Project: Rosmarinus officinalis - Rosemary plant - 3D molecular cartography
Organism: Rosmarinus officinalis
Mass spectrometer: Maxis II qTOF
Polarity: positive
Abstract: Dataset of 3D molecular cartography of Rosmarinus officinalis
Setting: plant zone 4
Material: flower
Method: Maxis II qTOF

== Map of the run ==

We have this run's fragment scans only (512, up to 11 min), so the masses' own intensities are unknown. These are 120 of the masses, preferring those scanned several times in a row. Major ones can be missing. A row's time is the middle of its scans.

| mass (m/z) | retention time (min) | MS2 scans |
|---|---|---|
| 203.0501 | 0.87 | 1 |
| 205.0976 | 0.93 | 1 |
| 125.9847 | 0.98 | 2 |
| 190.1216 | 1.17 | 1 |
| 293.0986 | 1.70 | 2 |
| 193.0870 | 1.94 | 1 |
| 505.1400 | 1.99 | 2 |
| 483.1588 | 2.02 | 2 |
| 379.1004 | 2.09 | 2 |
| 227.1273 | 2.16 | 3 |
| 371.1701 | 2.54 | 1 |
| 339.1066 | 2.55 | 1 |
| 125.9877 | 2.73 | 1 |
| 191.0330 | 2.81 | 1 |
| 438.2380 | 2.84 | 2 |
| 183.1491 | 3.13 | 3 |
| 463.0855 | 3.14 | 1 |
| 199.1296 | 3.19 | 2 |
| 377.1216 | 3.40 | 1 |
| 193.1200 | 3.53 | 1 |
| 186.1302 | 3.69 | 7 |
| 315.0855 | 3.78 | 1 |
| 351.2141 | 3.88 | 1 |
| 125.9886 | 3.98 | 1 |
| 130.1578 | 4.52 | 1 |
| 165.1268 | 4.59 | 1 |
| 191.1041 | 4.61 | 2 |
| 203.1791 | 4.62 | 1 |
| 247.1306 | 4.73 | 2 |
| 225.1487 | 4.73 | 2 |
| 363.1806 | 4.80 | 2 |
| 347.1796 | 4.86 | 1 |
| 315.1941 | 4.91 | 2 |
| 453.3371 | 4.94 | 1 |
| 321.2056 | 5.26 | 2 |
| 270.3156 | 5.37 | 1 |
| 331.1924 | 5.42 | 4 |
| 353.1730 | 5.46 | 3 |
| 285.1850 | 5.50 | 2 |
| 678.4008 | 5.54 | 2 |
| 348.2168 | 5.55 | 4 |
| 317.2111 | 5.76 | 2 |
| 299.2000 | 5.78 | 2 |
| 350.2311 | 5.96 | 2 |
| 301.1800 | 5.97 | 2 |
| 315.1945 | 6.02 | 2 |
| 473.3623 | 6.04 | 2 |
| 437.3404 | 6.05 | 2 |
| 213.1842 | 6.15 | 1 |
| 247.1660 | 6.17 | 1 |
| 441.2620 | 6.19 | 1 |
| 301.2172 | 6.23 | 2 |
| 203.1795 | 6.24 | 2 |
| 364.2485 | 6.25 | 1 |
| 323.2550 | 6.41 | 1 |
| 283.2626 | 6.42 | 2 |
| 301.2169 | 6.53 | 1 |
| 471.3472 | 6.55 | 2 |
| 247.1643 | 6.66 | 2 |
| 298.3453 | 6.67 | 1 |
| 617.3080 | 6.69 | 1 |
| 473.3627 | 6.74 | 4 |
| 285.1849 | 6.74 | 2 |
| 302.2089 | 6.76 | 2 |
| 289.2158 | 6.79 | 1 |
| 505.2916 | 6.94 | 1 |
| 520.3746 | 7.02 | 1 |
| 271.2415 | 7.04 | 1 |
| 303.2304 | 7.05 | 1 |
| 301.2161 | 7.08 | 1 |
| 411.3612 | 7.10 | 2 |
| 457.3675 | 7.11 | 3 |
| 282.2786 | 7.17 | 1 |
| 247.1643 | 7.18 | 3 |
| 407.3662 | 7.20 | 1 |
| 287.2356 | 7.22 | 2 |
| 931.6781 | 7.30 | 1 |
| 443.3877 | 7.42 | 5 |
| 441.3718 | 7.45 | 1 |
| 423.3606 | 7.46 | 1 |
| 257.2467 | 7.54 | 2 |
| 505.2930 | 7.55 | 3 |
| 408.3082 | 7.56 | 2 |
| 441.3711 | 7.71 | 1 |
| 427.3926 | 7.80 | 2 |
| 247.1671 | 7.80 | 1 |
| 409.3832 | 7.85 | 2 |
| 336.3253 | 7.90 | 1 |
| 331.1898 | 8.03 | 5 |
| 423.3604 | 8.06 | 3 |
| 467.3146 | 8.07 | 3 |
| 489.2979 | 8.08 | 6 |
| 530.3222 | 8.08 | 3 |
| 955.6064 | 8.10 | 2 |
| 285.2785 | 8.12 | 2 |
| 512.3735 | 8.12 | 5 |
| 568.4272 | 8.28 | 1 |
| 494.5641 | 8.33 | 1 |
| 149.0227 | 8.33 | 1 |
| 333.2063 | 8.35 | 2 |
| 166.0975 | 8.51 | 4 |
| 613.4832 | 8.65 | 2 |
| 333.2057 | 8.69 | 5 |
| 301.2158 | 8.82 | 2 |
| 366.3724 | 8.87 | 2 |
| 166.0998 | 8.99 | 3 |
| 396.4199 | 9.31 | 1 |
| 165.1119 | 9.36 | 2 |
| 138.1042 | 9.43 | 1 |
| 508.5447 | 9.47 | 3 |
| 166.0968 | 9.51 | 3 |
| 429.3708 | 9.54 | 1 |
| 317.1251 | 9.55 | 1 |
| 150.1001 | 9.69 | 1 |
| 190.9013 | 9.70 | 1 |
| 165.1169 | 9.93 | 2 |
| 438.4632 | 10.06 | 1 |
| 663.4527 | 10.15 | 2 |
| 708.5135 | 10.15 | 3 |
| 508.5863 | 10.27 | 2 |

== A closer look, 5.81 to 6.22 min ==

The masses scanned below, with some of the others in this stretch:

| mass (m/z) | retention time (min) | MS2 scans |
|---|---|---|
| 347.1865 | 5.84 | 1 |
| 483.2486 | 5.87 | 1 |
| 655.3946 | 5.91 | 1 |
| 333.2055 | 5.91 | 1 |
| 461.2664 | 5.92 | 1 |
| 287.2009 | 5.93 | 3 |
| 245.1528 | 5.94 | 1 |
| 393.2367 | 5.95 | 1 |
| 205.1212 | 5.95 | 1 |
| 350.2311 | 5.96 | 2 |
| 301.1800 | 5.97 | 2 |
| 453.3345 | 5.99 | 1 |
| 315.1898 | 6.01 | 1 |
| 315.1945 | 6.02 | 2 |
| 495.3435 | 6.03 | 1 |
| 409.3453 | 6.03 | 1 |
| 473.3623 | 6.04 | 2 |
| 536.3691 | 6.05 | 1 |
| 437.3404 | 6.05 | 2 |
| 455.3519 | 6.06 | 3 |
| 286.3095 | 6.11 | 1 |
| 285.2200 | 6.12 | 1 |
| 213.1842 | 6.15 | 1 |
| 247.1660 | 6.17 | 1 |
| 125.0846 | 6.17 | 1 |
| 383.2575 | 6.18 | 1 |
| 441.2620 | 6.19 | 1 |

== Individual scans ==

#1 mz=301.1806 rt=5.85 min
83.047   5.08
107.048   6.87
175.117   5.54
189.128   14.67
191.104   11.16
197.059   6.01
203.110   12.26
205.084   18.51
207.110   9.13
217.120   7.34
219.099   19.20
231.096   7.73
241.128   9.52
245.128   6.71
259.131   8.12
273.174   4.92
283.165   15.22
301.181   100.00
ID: Tentative composition C19H25O3+.

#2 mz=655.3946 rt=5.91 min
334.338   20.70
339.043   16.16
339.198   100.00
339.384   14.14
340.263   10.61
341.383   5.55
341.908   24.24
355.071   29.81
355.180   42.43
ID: Tentative composition C40H56NaO6+. This scan alone may not settle the call.

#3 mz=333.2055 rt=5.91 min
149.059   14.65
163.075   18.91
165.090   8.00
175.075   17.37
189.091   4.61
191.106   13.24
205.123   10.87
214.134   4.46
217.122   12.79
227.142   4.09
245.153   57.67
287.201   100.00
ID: Peaks explained: 287.201 C19H27O2+, 245.153 C16H21O2+, 175.075 C11H11O2+, 163.075 C10H11O2+. Putatively Carnosic acid (C20H28O4, [M+H]+): CC(C)c1cc2c(c(O)c1O)C1(C(=O)O)CCCC(C)(C)C1CC2 Isomers are not excluded. Belongs to Prenol lipids.

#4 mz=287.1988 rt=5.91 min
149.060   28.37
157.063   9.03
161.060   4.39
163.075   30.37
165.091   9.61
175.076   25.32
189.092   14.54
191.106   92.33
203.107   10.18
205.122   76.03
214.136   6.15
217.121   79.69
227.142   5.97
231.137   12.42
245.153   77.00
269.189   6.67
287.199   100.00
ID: Fragments: 245.153 C16H21O2+, 217.121 C14H17O2+, 191.106 C12H15O2+. The ion is C19H27O2+. Estimated probability 0.99. Class: Prenol lipids. Possibly formed in the source.

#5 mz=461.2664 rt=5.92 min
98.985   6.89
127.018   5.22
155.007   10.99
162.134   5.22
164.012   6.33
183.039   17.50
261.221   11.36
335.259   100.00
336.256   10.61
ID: Assigned ions: 335.259 C21H35O3+, 261.221 C18H29O+. Ion C23H42O7P+, likely [M+H]+ of C23H41O7P; structure open. Estimated probability 0.95. Class: Glycerophospholipids.
Candidates for C23H41O7P [M+H]+, with the chance of each:
44% CCC=CCC=CCC=CCCCCCCCC(=O)OCC(O)COP(=O)(O)OCC
4% CCC=CCC=CCC=CCCCCCCCC(=O)OC(CO)COP(=O)(O)OCC (in silico)
52% not listed

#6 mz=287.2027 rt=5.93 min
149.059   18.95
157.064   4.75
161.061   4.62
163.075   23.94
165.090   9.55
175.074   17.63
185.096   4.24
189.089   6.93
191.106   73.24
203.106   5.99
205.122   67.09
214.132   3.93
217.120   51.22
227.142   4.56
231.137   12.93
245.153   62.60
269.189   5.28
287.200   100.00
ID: The ion is C19H27O2+. Estimated probability 0.99. Class: Prenol lipids.

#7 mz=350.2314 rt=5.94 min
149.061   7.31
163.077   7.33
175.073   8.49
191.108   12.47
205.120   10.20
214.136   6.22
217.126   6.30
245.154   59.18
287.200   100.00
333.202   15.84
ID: Comes out with scan 3, and the two masses fit one molecule, C20H28O4, as [M+H]+ there and [M+NH4]+ here. [M+NH4]+ of C20H28O4, probably Carnosic acid, CC(C)c1cc2c(c(O)c1O)C1(C(=O)O)CCCC(C)(C)C1CC2. Estimated probability 0.72. Class: Prenol lipids.
Candidates for C20H28O4 [M+NH4]+, with the chance of each:
72% Carnosic acid, CC(C)c1cc2c(c(O)c1O)C1(C(=O)O)CCCC(C)(C)C1CC2
7% CC(C)c1cc(O)c2c(c1O)CCC1C(C)(C)CCCC21C(=O)O
5% CC(C)c1cc2c(c(O)c1O)C1(OC=O)CCCC(C)(C)C1CC2
16% not listed

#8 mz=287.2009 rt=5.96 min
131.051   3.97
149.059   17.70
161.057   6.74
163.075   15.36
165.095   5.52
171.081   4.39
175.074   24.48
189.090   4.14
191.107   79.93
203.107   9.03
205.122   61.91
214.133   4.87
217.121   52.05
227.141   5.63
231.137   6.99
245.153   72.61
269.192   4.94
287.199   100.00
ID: The ion is C19H27O2+. Estimated probability 0.99. Class: Prenol lipids. Possibly formed in the source.

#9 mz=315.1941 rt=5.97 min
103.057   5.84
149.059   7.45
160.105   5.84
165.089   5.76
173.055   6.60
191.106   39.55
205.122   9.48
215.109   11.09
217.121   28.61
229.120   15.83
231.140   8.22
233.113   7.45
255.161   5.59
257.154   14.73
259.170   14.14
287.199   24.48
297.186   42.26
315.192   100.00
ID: Ranked ion formulas (unconfirmed): C20H27O3+ 0.91. Neutral losses: CO to 287.199.

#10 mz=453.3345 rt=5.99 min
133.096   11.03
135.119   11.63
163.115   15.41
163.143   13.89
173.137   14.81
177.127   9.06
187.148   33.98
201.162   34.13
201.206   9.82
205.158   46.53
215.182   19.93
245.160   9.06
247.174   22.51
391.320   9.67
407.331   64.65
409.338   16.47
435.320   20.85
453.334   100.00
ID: Tentative composition C30H45O3+.

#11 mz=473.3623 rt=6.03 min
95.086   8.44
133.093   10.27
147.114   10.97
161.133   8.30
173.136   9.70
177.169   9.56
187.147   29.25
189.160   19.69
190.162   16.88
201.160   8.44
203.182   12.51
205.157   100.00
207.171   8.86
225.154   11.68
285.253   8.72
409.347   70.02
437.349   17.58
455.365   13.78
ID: Peaks explained: 409.347 C29H45O+, 205.157 C14H21O+, 187.147 C14H19+, 161.133 C12H17+, 95.086 C7H11+. The ion is C30H49O4+. Estimated probability 1.00. Class: Prenol lipids.
Candidates for C30H48O4 [M+H]+, with the chance of each:
11% Maslinic acid, CC1(C)CCC2(C(=O)O)CCC3(C)C(=CCC4C5(C)CC(O)C(O)C(C)(C)C5CCC43C)C2C1
7% Corosolic acid, CC1CCC2(C(=O)O)CCC3(C)C(=CCC4C5(C)CC(O)C(O)C(C)(C)C5CCC43C)C2C1C
6% Echinocystic acid, CC1(C)CCC2(C(=O)O)C(O)CC3(C)C(=CCC4C5(C)CCC(O)C(C)(C)C5CCC43C)C2C1
3% CC1(C)CCC2(C(=O)O)CC(O)C3(C)C(=CCC4C5(C)CCC(O)C(C)(C)C5CCC43C)C2C1
73% not listed

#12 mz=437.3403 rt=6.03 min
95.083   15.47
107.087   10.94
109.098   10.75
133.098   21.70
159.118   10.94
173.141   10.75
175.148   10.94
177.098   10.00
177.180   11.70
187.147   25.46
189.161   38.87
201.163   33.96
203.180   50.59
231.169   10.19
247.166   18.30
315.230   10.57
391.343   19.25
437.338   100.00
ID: The ion is C30H45O2+.

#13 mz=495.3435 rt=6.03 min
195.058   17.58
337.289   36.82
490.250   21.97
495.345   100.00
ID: The ion is C30H48NaO4+.

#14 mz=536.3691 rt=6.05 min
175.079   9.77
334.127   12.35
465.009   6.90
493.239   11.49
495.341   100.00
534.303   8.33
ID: Tentative composition C32H51NNaO4+. This ion alone may not settle the call. Estimated probability 0.78.

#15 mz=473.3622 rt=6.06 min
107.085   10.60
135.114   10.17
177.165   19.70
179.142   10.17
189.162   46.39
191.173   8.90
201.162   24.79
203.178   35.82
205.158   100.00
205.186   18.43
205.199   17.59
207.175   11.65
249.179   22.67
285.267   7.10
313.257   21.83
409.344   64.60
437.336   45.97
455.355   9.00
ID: Fragments: 409.344 C29H45O+, 207.175 C14H23O+, 205.158 C14H21O+, 203.178 C15H23+, 189.162 C14H21+, 107.085 C8H11+. [M+H]+ of C30H48O4; a weak lead is Maslinic acid, CC1(C)CCC2(C(=O)O)CCC3(C)C(=CCC4C5(C)CC(O)C(O)C(C)(C)C5CCC43C)C2C1 or something close to it. Estimated probability 0.53. Class: Prenol lipids.

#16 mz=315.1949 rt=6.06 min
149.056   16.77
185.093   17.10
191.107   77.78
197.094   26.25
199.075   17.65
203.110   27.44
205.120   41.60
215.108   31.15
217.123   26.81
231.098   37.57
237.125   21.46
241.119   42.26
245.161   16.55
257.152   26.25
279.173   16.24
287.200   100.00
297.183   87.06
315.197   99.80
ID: The ion is C20H27O3+. Estimated probability 1.00.

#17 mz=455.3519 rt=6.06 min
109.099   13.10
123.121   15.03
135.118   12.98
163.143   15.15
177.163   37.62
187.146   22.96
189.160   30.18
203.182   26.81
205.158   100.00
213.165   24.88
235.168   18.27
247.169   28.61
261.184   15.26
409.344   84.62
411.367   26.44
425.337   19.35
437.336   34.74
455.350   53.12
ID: The ion is C30H47O3+. Estimated probability 1.00. Class: Prenol lipids.
Candidates, with the chance of each:
7% C=C(C)C1CCC2(C)C(CC=C3C4C(C)C(C)CCC4(C(=O)O)CCC32C)C1(C)CCC=O as [M+H]+
6% Corosolic acid, CC1CCC2(C(=O)O)CCC3(C)C(=CCC4C5(C)CC(O)C(O)C(C)(C)C5CCC43C)C2C1C as [M+H-H2O]+
4% Hederagenin, CC1(C)CCC2(C(=O)O)CCC3(C)C(=CCC4C5(C)CCC(O)C(C)(CO)C5CCC43C)C2C1 as [M+H-H2O]+
83% not listed

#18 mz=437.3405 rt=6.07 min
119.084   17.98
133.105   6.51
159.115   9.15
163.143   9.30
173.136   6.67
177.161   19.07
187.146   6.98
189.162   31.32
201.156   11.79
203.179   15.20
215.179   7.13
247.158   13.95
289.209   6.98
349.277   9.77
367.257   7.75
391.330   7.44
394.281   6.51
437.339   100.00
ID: Fragment formulas: 215.179 C16H23+, 203.179 C15H23+. The ion is C30H45O2+.

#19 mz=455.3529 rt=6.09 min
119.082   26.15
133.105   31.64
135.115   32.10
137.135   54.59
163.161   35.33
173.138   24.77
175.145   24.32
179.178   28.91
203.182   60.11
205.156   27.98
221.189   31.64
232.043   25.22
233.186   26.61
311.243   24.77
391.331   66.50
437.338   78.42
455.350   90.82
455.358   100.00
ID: The ion is C30H47O3+. Much of the strong signal is not assigned to this ion.

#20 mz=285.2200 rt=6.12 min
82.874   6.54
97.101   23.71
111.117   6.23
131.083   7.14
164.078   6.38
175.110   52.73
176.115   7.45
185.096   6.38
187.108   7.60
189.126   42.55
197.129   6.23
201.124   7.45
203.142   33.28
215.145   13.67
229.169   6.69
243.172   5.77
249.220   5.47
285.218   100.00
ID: Neutral losses: C3H6 to 243.172. Low-mass fragments fit 111.117 C8H15+, 97.101 C7H13+.

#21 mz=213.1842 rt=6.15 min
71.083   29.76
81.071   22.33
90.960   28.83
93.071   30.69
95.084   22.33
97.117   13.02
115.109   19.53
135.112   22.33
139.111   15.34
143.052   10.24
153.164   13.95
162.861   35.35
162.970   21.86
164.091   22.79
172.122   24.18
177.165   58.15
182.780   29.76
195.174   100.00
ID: Peaks explained: 195.174 C13H23O+, 177.165 C13H21+, 153.164 C11H21+, 139.111 C9H15O+, 81.071 C6H9+. Ion C13H25O2+, likely [M+H]+ of C13H24O2; structure open.

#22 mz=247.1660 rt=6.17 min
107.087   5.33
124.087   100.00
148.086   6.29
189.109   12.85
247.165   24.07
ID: Tentative composition C12H19N6+. Estimated probability 0.74.

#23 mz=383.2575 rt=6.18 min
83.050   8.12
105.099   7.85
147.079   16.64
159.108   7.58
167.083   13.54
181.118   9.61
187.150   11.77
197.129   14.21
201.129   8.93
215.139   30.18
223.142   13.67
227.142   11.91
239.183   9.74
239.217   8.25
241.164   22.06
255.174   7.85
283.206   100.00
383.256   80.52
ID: Tentative composition C25H35O3+. Estimated probability 0.77.

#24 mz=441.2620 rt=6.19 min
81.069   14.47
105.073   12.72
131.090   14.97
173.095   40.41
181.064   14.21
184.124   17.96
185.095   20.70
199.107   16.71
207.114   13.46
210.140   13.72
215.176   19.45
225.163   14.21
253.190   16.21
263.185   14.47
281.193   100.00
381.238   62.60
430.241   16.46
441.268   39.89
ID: Tentative composition C27H37O5+. This scan alone may not settle the call. Much of the strong signal is not assigned to this ion.

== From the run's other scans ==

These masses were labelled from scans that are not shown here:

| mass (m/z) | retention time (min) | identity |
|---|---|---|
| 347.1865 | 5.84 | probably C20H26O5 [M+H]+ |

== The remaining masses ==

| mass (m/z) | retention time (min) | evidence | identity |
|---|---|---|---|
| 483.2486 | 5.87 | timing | probably [M+Na]+ of the molecule that gives 461.2664 (C23H41O7P) |
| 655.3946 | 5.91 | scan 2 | tentatively C40H56NaO6+ |
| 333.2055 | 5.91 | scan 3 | putatively Carnosic acid, C20H28O4 [M+H]+ |
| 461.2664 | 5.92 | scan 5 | probably C23H41O7P [M+H]+ |
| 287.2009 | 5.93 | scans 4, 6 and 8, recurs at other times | C19H27O2+ (perhaps background, or a peak's tail) |
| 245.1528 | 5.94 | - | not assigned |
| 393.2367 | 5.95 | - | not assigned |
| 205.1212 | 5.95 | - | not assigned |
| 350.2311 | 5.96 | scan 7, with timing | probably [M+NH4]+ of the molecule that gives 333.2055 (putatively Carnosic acid) |
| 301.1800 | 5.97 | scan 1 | tentatively C19H25O3+ |
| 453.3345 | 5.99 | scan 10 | tentatively C30H45O3+ |
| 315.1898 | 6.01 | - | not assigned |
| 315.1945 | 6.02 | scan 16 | C20H27O3+ |
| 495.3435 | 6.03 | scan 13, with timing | probably [M+Na]+ of the molecule that gives 473.3623 (tentatively Maslinic acid or an isomer) |
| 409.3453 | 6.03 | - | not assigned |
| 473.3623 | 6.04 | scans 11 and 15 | tentatively Maslinic acid or an isomer, C30H48O4 [M+H]+ |
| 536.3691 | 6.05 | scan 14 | tentatively C32H51NNaO4+ |
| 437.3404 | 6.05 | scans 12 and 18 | probably C30H45O2+ |
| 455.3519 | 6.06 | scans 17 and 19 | C30H47O3+ |
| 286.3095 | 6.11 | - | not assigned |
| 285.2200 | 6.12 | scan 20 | not assigned |
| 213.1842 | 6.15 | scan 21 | probably C13H24O2 [M+H]+ |
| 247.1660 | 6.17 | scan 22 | tentatively C12H19N6+ |
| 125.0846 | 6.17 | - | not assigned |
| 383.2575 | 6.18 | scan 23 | tentatively C25H35O3+ |
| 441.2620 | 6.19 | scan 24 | tentatively C27H37O5+ (the spectrum may be mixed) |

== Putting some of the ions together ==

- At 5.91 min, 2 masses probably come from one molecule, putatively Carnosic acid (C20H28O4): 333.2055 [M+H]+ and 350.2311 [M+NH4]+.
- At 5.92 min, 2 masses probably come from one molecule, C23H41O7P: 461.2664 [M+H]+ and 483.2486 [M+Na]+.
- At 6.04 min, 2 masses probably come from one molecule, tentatively Maslinic acid or an isomer (C30H48O4): 473.3623 [M+H]+ and 495.3435 [M+Na]+.